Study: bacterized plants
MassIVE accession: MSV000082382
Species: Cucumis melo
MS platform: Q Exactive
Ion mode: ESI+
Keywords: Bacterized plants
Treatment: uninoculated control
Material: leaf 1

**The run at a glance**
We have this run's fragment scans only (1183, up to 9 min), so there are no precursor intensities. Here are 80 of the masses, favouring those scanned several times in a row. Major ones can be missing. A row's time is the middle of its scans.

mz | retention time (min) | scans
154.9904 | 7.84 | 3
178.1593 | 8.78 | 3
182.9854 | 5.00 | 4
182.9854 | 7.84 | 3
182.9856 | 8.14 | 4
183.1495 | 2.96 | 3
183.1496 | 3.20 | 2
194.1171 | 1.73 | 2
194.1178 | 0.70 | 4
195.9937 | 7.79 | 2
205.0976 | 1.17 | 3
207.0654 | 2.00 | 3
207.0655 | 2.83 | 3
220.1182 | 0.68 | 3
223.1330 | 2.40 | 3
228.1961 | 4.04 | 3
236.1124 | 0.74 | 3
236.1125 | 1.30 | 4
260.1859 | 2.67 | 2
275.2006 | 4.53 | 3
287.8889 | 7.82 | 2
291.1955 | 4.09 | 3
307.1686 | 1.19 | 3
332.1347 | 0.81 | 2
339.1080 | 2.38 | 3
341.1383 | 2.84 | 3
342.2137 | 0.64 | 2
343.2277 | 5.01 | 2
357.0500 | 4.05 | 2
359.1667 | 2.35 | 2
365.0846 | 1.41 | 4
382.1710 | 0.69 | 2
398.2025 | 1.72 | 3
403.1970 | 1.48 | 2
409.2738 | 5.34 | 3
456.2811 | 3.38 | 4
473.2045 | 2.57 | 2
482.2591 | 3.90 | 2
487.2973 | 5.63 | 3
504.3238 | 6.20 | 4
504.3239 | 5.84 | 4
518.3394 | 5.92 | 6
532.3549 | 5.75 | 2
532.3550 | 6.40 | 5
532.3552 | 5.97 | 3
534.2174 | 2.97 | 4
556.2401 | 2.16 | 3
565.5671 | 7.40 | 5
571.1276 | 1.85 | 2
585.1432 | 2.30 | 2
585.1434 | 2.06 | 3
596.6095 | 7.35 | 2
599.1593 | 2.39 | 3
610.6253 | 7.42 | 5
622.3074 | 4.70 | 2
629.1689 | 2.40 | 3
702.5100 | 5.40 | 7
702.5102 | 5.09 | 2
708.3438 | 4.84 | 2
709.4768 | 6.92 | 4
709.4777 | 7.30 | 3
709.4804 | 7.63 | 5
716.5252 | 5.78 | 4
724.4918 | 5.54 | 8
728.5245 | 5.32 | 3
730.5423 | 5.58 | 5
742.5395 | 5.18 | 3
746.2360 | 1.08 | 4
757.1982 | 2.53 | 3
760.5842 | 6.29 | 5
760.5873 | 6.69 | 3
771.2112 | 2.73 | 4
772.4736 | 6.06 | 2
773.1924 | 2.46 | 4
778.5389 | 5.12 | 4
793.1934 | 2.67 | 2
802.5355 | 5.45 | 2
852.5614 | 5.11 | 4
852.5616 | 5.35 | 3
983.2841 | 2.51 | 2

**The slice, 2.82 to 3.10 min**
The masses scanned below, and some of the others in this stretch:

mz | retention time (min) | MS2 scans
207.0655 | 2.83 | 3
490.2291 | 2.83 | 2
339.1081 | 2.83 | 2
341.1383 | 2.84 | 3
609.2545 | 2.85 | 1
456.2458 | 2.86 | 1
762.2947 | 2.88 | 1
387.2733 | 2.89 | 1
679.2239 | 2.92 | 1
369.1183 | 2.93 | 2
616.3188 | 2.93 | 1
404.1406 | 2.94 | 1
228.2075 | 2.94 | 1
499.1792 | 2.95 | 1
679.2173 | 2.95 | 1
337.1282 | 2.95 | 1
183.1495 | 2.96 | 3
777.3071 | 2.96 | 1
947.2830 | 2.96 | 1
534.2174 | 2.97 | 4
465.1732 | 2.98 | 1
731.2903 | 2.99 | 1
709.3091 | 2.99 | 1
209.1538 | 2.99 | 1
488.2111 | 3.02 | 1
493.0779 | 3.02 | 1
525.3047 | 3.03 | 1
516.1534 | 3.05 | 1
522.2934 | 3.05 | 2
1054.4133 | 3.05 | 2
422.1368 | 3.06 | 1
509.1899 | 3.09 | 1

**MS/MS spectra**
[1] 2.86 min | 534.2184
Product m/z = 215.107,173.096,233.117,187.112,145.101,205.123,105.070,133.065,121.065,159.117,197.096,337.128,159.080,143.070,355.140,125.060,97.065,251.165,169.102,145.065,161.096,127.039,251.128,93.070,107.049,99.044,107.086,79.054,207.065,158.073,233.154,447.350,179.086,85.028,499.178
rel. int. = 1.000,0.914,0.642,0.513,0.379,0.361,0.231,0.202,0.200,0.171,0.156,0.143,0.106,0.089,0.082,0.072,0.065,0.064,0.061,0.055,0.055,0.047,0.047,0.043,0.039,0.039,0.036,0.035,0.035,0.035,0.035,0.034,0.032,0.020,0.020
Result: Ion C23H36NO13+, likely [M+NH4]+ of C23H32O13; structure open. Estimated probability 1.00.

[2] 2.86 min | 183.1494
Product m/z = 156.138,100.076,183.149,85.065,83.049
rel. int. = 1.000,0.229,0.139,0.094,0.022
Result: Ion C10H19N2O+, likely [M+H]+ of C10H18N2O; structure open. Estimated probability 0.99.

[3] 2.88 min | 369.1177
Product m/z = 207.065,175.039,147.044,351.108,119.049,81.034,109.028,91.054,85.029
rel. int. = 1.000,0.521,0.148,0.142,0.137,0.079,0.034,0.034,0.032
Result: Composition C17H21O9+; not identified further. Estimated probability 1.00.

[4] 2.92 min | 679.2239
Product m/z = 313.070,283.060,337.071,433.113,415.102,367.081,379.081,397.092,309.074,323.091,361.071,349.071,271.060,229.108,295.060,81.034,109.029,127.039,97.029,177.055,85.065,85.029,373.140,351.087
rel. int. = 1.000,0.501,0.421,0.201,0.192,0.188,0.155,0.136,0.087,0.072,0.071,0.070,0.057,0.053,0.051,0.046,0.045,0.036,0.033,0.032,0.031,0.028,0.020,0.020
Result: Ion C32H39O16+, likely [M+H]+ of C32H38O16; structure open. Estimated probability 0.99.

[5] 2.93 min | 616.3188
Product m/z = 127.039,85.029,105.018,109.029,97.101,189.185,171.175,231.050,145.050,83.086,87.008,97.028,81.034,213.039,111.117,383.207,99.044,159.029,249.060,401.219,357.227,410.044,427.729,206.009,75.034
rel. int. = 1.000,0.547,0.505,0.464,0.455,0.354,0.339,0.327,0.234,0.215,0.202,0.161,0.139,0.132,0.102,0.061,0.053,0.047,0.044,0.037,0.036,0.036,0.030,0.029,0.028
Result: Tentative composition C26H50NO15+. Estimated probability 0.67.

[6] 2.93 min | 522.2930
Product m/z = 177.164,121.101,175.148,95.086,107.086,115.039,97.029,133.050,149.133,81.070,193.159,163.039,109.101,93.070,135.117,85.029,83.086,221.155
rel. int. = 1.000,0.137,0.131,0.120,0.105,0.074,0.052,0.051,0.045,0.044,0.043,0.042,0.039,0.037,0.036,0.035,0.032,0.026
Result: Ion C24H44NO11+, likely [M+NH4]+ of C24H40O11; structure open. Estimated probability 0.99.

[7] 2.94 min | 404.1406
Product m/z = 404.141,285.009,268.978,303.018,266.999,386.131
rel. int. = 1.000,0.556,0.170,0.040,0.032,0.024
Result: Likely siloxane background ion. Estimated probability 0.95.

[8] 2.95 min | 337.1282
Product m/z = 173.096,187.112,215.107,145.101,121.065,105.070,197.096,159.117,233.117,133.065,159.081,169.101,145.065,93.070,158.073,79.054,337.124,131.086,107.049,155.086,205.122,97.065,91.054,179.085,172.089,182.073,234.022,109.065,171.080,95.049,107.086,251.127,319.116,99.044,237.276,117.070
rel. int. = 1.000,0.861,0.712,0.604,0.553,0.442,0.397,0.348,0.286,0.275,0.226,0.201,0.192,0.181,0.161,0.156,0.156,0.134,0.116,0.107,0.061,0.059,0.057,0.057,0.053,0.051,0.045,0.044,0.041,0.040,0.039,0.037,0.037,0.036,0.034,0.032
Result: Ion C17H21O7+, likely [M+H]+ of C17H20O7; structure open. Estimated probability 0.81.

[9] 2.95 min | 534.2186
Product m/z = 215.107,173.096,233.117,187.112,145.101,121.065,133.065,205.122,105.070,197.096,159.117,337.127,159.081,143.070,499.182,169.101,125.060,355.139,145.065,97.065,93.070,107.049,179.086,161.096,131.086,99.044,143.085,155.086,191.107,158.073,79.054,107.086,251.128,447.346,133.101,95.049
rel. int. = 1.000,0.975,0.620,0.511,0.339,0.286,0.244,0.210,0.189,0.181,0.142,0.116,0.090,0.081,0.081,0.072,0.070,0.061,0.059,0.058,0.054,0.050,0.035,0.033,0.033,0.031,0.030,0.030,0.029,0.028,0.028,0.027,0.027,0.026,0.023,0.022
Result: Assigned product ions: 215.107 C14H15O2+, 173.096 C12H13O+. Ion C23H36NO13+, likely [M+NH4]+ of C23H32O13; structure open. Estimated probability 1.00.

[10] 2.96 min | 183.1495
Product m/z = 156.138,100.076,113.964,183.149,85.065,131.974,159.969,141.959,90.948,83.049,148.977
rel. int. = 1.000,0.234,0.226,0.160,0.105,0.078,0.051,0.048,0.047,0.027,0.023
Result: Ion C10H19N2O+, likely [M+H]+ of C10H18N2O; structure open. Estimated probability 0.94.

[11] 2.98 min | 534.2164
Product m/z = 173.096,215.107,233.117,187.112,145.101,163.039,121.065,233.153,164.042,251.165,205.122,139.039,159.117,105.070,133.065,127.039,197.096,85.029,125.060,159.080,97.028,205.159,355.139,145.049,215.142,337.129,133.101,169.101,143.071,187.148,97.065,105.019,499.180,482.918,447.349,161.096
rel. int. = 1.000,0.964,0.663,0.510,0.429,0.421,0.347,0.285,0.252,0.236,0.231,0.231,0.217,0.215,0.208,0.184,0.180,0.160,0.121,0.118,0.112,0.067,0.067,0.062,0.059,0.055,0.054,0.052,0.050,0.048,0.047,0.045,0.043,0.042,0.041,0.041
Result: Ion C23H36NO13+, likely [M+NH4]+ of C23H32O13; structure open. A better scan would help confirm this. Estimated probability 0.89.

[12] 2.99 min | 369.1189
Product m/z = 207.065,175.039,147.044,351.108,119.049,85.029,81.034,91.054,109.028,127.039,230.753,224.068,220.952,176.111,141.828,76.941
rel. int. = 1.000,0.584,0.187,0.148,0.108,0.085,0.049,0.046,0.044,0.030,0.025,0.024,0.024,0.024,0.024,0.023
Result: Fragments: 207.065 C11H11O4+, 175.039 C10H7O3+, 147.044 C9H7O2+. Composition C17H21O9+; not identified further. Estimated probability 1.00.

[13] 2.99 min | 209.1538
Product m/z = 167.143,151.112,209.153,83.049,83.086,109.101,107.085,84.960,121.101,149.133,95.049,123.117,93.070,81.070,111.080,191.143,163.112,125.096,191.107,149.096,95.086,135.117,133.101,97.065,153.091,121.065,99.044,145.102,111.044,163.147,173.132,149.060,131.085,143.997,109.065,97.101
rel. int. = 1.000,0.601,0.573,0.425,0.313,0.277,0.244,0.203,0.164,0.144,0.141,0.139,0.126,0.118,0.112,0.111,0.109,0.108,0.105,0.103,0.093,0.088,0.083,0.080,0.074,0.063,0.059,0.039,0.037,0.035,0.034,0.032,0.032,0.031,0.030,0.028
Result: Composition C13H21O2+; not identified further. Estimated probability 1.00.

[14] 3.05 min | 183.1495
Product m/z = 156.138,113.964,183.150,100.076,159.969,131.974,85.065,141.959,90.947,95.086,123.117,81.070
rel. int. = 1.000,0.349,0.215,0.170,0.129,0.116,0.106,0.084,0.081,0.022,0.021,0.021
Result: Ion C10H19N2O+, likely [M+H]+ of C10H18N2O; structure open. Estimated probability 0.92.

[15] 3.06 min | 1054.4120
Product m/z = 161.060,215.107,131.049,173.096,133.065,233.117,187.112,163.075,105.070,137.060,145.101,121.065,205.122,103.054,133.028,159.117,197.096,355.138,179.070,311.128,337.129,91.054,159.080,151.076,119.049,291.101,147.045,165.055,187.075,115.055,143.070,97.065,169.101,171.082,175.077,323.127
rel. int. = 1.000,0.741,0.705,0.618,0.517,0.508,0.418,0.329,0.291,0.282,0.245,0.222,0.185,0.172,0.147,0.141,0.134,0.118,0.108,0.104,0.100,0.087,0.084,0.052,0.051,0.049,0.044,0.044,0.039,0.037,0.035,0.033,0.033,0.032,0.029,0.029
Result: By mass alone: 159.117 C12H15+, 145.101 C11H13+, 121.065 C8H9O+, 105.070 C8H9+, 103.054 C8H7+. No formula scored well. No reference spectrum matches.

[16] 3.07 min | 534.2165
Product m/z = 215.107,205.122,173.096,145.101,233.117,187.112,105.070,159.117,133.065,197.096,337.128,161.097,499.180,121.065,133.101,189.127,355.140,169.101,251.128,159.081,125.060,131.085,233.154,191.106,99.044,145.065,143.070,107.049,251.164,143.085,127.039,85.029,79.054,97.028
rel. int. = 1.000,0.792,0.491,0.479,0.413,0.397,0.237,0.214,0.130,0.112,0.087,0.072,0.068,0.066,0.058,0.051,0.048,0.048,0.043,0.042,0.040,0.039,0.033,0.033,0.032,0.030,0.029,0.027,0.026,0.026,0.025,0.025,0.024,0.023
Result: Assigned ions: 233.117 C14H17O3+, 215.107 C14H15O2+, 205.122 C13H17O2+, 187.112 C13H15O+, 173.096 C12H13O+, 145.101 C11H13+. Ion C23H36NO13+, likely [M+NH4]+ of C23H32O13; structure open. Estimated probability 0.99.

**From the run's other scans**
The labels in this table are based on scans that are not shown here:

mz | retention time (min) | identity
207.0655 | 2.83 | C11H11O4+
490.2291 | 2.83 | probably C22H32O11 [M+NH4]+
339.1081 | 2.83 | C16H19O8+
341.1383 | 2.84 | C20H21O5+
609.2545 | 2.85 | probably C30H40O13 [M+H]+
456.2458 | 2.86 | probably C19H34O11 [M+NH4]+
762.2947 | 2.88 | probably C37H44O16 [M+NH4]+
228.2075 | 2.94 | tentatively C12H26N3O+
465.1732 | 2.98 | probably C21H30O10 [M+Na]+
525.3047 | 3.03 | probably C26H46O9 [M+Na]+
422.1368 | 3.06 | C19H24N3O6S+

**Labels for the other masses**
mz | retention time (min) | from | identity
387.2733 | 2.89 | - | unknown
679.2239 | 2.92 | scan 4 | probably C32H38O16 [M+H]+
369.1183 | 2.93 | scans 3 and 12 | C17H21O9+
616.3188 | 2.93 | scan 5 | tentatively C26H50NO15+
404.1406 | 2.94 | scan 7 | probably a siloxane background ion
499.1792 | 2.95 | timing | probably [M+H-H2O]+ of the molecule that gives 534.2174 (C23H32O13)
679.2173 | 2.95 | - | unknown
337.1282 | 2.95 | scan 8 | probably C17H20O7 [M+H]+
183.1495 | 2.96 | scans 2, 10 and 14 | probably C10H18N2O [M+H]+
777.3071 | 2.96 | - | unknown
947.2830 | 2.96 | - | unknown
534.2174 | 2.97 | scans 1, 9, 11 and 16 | probably C23H32O13 [M+NH4]+
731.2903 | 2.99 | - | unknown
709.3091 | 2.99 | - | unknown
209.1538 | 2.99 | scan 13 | C13H21O2+
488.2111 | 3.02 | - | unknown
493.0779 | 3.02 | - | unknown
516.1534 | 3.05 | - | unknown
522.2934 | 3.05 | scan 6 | probably C24H40O11 [M+NH4]+
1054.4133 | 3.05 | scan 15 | unknown
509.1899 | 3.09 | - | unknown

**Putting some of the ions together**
- At 2.97 min, 2 masses probably come from one molecule, C23H32O13: 534.2174 [M+NH4]+ and 499.1792 [M+H-H2O]+.